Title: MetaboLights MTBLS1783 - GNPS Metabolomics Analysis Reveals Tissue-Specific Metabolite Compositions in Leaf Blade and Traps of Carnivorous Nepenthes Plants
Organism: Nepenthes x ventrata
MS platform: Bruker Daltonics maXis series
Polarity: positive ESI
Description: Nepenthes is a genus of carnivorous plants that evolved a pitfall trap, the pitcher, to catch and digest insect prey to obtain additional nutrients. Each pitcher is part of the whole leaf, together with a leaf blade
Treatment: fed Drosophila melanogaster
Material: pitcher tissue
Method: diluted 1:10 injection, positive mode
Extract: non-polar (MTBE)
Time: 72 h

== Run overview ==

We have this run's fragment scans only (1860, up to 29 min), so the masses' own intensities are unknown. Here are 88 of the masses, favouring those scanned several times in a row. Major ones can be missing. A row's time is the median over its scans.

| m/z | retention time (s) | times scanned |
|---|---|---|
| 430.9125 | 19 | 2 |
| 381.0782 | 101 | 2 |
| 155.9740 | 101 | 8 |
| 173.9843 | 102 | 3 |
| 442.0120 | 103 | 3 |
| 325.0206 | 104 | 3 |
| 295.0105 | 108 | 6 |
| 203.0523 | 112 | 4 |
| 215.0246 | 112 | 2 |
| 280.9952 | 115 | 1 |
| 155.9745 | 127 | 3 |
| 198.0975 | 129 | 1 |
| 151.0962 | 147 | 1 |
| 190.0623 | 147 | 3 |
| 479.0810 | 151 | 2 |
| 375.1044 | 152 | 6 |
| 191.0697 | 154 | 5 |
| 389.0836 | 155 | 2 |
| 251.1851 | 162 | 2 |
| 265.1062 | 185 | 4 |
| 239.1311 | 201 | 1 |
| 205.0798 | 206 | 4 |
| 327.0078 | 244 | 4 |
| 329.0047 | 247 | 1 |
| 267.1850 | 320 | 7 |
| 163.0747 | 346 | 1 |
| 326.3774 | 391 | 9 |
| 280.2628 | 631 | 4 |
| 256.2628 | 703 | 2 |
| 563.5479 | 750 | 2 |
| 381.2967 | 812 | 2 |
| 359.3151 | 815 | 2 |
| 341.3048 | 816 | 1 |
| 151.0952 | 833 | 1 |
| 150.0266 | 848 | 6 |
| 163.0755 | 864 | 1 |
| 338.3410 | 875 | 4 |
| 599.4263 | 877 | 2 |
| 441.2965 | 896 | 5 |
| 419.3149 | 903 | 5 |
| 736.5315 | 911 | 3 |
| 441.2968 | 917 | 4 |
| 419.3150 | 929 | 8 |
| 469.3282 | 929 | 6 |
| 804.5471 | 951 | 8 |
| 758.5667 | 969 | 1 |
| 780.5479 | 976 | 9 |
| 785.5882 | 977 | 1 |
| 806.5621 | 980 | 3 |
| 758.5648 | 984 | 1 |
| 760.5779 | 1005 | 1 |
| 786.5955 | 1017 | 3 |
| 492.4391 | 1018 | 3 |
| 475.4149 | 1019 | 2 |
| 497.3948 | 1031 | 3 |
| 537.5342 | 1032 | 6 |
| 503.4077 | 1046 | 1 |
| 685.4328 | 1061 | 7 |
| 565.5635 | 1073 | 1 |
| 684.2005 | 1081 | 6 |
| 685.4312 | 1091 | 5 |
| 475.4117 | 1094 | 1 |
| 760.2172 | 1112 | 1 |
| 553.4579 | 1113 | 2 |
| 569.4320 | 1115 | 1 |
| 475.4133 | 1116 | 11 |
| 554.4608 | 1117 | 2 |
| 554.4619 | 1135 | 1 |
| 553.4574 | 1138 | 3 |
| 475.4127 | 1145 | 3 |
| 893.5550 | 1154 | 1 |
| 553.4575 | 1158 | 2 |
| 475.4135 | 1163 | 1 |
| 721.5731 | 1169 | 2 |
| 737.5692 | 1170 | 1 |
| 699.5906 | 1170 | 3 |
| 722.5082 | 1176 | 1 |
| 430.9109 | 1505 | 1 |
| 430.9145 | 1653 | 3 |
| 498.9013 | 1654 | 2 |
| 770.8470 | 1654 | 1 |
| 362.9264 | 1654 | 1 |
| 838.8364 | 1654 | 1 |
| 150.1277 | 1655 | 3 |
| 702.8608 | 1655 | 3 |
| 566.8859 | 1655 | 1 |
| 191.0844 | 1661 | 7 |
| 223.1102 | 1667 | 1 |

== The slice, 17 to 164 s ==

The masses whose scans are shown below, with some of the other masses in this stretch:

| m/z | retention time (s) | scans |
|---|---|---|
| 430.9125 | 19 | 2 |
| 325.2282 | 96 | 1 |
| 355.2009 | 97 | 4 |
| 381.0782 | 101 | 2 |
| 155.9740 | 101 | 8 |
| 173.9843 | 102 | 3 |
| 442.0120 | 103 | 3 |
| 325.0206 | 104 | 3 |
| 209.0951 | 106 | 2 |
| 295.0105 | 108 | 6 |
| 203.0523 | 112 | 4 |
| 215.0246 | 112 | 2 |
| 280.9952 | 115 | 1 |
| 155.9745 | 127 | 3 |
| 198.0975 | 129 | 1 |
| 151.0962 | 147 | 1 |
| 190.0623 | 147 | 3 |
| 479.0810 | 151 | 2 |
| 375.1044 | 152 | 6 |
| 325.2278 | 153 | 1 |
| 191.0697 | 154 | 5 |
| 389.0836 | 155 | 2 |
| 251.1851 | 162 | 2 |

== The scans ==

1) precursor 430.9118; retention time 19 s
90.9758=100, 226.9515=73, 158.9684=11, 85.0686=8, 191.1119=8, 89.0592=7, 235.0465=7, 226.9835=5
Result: Likely salt cluster ion. Estimated probability 0.80.

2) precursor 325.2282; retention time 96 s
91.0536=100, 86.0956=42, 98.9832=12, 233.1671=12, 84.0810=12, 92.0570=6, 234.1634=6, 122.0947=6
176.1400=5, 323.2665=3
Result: [M]+ of C21H29N2O, probably Denatonium, CC[N+](CC)(CC(=O)Nc1c(C)cccc1C)Cc1ccccc1. Estimated probability 0.87. Class: Carboxylic acids and derivatives.
Assigned peaks:
91.0536 C7H7+ benzyl/tropylium
86.0956 C5H12N+
84.0810 C5H10N+
Candidates for C21H29N2O [M]+, with the chance of each:
0.87 Denatonium, CC[N+](CC)(CC(=O)Nc1c(C)cccc1C)Cc1ccccc1
0.13 something else

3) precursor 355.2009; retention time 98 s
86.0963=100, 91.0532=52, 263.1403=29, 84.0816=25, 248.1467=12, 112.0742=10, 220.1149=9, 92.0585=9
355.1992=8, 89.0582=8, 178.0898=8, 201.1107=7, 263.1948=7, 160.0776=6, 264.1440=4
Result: By mass alone: 86.0963 C5H12N+, 84.0816 C5H10N+.

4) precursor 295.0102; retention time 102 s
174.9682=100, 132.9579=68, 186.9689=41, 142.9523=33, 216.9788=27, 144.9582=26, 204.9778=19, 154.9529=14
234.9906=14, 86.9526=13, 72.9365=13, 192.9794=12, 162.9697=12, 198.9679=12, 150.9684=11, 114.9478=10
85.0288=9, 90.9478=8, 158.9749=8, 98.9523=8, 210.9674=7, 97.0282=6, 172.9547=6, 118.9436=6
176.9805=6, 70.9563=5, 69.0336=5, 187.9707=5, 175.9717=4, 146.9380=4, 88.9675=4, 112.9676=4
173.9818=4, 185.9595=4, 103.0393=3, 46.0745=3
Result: Likely inorganic or metal-containing ion. Estimated probability 0.80.

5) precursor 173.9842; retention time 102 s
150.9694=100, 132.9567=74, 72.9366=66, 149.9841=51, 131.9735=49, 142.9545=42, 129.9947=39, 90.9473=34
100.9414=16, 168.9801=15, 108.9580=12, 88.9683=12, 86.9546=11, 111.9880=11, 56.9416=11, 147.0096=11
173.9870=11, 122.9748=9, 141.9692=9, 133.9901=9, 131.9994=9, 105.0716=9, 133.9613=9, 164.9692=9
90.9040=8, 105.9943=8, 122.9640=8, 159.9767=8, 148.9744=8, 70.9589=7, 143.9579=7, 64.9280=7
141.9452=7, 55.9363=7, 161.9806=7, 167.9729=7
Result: Likely inorganic or metal-containing ion. Estimated probability 0.80.

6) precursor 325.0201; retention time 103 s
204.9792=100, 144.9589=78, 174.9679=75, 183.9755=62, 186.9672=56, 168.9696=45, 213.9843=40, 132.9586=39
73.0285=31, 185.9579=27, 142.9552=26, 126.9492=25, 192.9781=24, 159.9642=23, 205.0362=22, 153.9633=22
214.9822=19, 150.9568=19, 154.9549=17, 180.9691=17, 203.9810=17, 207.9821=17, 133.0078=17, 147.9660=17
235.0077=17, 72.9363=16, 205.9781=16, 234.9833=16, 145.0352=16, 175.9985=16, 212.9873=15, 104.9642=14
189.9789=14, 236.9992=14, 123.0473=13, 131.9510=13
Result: Likely inorganic or metal-containing ion. This scan alone may not settle the call. Estimated probability 0.76.

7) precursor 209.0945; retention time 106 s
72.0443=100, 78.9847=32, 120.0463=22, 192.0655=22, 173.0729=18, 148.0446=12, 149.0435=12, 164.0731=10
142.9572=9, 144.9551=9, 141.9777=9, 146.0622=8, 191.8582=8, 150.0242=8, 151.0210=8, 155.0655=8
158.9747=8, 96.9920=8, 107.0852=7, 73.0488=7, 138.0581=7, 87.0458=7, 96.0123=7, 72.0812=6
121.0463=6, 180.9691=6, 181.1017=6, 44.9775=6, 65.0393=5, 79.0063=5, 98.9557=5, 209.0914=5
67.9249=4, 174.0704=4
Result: Ion formula probably C7H17N2O3S+. The call may need more than this one scan. Estimated probability 0.80.
Assigned peaks:
173.0729 C7H13N2OS+ loss of 2 H2O
164.0731 C6H14NO2S+ loss of CH3NO
146.0622 C6H12NOS+ loss of CH5NO2
138.0581 C4H12NO2S+ loss of C3H5NO
120.0463 C4H10NOS+ loss of C3H7NO2
96.9920 C4HO3+
96.0123 CH6NO2S+
78.9847 CH3O2S+
72.0812 C4H10N+
72.0443 C3H6NO+
65.0393 C5H5+

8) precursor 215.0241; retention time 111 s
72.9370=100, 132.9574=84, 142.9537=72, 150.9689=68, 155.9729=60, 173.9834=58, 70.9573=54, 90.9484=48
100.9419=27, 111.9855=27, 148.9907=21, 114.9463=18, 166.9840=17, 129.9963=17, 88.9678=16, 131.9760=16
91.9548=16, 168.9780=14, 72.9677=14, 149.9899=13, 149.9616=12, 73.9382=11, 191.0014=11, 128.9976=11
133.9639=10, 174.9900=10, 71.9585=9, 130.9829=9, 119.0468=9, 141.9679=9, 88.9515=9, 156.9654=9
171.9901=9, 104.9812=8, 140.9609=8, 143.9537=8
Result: Likely inorganic or metal-containing ion. Estimated probability 0.80.

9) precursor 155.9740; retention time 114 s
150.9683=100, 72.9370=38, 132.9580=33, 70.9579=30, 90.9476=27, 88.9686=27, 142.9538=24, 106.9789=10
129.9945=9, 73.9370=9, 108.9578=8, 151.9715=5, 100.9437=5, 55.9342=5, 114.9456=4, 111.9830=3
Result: Likely inorganic or metal-containing ion. Estimated probability 0.80.

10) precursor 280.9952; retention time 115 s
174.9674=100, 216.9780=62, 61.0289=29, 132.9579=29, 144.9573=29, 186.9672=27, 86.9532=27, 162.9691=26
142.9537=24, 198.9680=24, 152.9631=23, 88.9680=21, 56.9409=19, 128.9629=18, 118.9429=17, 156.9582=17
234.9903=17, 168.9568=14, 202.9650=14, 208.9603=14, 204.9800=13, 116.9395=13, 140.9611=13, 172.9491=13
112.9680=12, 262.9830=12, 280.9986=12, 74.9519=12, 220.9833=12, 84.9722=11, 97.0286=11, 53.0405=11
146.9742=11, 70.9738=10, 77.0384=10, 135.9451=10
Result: Mass differences fit CH2O2 to 234.9903, C6H10O5 to 118.9429. By mass alone: 77.0384 C6H5+, 61.0289 C2H5O2+.

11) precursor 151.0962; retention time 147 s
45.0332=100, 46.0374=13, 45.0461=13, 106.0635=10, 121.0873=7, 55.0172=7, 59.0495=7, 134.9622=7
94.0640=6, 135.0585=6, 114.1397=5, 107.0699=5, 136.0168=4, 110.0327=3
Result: [M+H]+ of C6H14O4; best candidate, uncertain: Triethylene glycol, OCCOCCOCCO. This scan alone may not settle the call. Estimated probability 0.60.
Assigned peaks:
107.0699 C4H11O3+ loss of C2H4O
59.0495 C3H7O+ loss of C3H8O3
55.0172 C3H3O+
45.0332 C2H5O+
Candidates for C6H14O4 [M+H]+, with the chance of each:
0.60 Triethylene glycol, OCCOCCOCCO
0.40 something else

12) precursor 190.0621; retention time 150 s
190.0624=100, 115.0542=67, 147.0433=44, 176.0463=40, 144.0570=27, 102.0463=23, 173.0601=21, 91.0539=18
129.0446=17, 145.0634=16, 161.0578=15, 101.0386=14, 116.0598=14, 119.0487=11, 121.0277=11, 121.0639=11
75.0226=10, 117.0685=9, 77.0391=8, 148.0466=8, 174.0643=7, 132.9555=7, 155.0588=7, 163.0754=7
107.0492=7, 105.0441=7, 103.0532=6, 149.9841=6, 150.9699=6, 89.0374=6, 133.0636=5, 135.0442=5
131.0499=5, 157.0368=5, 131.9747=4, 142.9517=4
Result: Tentative formulas, best first: C7H13NO3P+, score 0.37. Mass differences fit CH2O2 to 144.0570. By mass alone: 115.0542 C9H7+, 105.0441 C6H5N2+, 101.0386 C8H5+, 91.0539 C7H7+, 77.0391 C6H5+.

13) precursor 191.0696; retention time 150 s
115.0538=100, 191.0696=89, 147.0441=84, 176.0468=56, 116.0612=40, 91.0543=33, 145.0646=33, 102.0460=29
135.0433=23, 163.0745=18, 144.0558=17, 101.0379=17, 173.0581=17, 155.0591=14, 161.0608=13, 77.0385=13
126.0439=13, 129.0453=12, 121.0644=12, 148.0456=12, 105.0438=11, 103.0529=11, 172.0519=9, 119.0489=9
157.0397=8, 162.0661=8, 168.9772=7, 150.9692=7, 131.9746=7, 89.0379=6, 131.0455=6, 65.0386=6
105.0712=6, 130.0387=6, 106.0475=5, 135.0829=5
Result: The ion is C11H11O3+. Estimated probability 1.00.
Assigned peaks:
191.0696 C11H11O3+ precursor
176.0468 C10H8O3+•
173.0581 C11H9O2+ loss of H2O
163.0745 C10H11O2+ loss of CO
147.0441 C9H7O2+ loss of C2H4O
145.0646 C10H9O+ loss of CH2O2
144.0558 C10H8O+•
135.0433 C8H7O2+ loss of C3H4O
121.0644 C8H9O+ loss of C3H2O2
119.0489 C8H7O+ loss of C3H4O2
116.0612 C9H8+•
115.0538 C9H7+ loss of C2H4O3
103.0529 C8H7+ loss of C3H4O3
102.0460 C8H6+•
101.0379 C8H5+ loss of C3H6O3
91.0543 C7H7+
89.0379 C7H5+
77.0385 C6H5+
65.0386 C5H5+

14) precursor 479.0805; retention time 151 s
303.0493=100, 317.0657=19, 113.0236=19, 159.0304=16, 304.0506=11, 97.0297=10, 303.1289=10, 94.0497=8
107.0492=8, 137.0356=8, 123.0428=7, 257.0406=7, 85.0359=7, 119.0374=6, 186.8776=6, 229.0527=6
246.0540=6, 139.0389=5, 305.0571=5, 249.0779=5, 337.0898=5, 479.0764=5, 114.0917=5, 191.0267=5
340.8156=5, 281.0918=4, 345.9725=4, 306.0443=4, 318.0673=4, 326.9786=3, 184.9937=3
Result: [M+H]+ of C21H18O13; a weak lead is Quercetin-3-O-glucuronide, O=C(O)C1OC(Oc2c(-c3ccc(O)c(O)c3)oc3cc(O)cc(O)c3c2=O)C(O)C(O)C1O or something close to it. Estimated probability 0.68. Class: Flavonoids.
Assigned peaks:
479.0764 C21H19O13+ precursor
317.0657 C16H13O7+
303.0493 C15H11O7+
139.0389 C7H7O3+
123.0428 C7H7O2+
113.0236 C5H5O3+
107.0492 C7H7O+
Candidates for C21H18O13 [M+H]+, with the chance of each:
0.22 Quercetin-3-O-glucuronide, O=C(O)C1OC(Oc2c(-c3ccc(O)c(O)c3)oc3cc(O)cc(O)c3c2=O)C(O)C(O)C1O
0.78 something else

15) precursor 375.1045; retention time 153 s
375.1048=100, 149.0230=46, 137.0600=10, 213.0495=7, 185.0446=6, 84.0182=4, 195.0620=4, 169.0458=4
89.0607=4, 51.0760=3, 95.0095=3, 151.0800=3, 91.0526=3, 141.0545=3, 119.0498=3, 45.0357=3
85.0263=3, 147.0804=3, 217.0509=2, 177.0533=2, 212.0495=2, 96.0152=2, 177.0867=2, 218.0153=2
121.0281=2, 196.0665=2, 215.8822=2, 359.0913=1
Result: Ion formula probably C17H20NaO8+. This scan alone may not settle the call. Estimated probability 0.76.
Assigned peaks:
375.1048 C17H20NaO8+ precursor
195.0620 C8H12NaO4+
185.0446 C8H9O5+
169.0458 C6H10NaO4+
149.0230 C8H5O3+
147.0804 C10H11O+
141.0545 C7H9O3+
137.0600 C8H9O2+
121.0281 C7H5O2+
119.0498 C8H7O+
95.0095 C3H4NaO2+
89.0607 C4H9O2+
85.0263 C2H6NaO2+

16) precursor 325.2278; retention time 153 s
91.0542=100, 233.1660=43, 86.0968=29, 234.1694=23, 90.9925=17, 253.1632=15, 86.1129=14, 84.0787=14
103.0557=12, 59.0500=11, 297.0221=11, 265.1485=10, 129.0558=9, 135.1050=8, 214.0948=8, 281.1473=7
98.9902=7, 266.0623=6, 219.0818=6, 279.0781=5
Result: The ion is C21H29N2O+. Estimated probability 0.98.
Assigned peaks:
233.1660 C14H21N2O+ loss of C7H8
91.0542 C7H7+
86.0968 C5H12N+
59.0500 C3H7O+

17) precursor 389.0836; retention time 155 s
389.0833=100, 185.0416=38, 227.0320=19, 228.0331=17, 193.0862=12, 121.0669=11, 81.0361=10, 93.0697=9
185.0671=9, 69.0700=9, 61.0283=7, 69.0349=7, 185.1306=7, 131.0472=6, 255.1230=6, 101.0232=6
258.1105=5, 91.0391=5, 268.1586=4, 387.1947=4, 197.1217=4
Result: C17H18NaO9+; most likely C17H18O9 as [M+Na]+. No structure assigned. This scan alone may not settle the call. Estimated probability 0.79.
Assigned peaks:
389.0833 C17H18NaO9+ precursor
227.0320 C11H8NaO4+
193.0862 C11H13O3+
185.0416 C6H10NaO5+
131.0472 C7H8NaO+
101.0232 C4H5O3+
93.0697 C7H9+
91.0391 C3H7O3+
69.0700 C5H9+
61.0283 C2H5O2+

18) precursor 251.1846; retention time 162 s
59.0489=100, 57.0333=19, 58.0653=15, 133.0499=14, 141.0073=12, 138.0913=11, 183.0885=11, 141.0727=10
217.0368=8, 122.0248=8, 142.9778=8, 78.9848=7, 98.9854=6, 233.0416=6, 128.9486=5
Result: [M+H]+ of C12H26O5; best candidate, uncertain: Tetrapropylene glycol, CC(O)COC(C)COC(C)COC(C)CO. Estimated probability 0.66. Class: Organooxygen compounds.
Assigned peaks:
133.0499 C5H9O4+
59.0489 C3H7O+
57.0333 C3H5O+
Candidates for C12H26O5 [M+H]+, with the chance of each:
0.66 Tetrapropylene glycol, CC(O)COC(C)COC(C)COC(C)CO
0.34 something else

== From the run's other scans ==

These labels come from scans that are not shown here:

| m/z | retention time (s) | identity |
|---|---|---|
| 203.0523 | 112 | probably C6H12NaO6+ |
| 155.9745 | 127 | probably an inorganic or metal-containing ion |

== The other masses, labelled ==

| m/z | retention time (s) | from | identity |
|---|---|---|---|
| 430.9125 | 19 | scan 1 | probably a salt cluster ion |
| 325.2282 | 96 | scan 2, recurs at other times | likely Denatonium, C21H29N2O [M]+, usually a lab contaminant (perhaps background, or a peak's tail) |
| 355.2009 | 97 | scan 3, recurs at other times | unknown (perhaps background, or a peak's tail) |
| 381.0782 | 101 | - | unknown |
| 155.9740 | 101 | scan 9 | probably an inorganic or metal-containing ion |
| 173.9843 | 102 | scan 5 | probably an inorganic or metal-containing ion |
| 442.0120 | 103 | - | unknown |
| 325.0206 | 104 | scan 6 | probably an inorganic or metal-containing ion |
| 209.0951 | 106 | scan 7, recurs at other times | tentatively C7H17N2O3S+ (perhaps background, or a peak's tail) |
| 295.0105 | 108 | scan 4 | probably an inorganic or metal-containing ion |
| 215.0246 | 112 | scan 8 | probably an inorganic or metal-containing ion |
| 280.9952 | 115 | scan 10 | unknown |
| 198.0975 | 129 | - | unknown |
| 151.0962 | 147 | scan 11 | tentatively Triethylene glycol, C6H14O4 [M+H]+, usually a lab contaminant |
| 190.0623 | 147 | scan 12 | unknown |
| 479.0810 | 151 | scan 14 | tentatively Quercetin-3-O-glucuronide or an isomer, C21H18O13 [M+H]+ |
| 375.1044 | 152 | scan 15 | tentatively C17H20NaO8+ |
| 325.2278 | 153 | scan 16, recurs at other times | C21H29N2O+ (perhaps background, or a peak's tail) |
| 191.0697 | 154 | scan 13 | C11H11O3+ |
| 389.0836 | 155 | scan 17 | probably C17H18O9 [M+Na]+ |
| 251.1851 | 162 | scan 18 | tentatively Tetrapropylene glycol, C12H26O5 [M+H]+, usually a lab contaminant |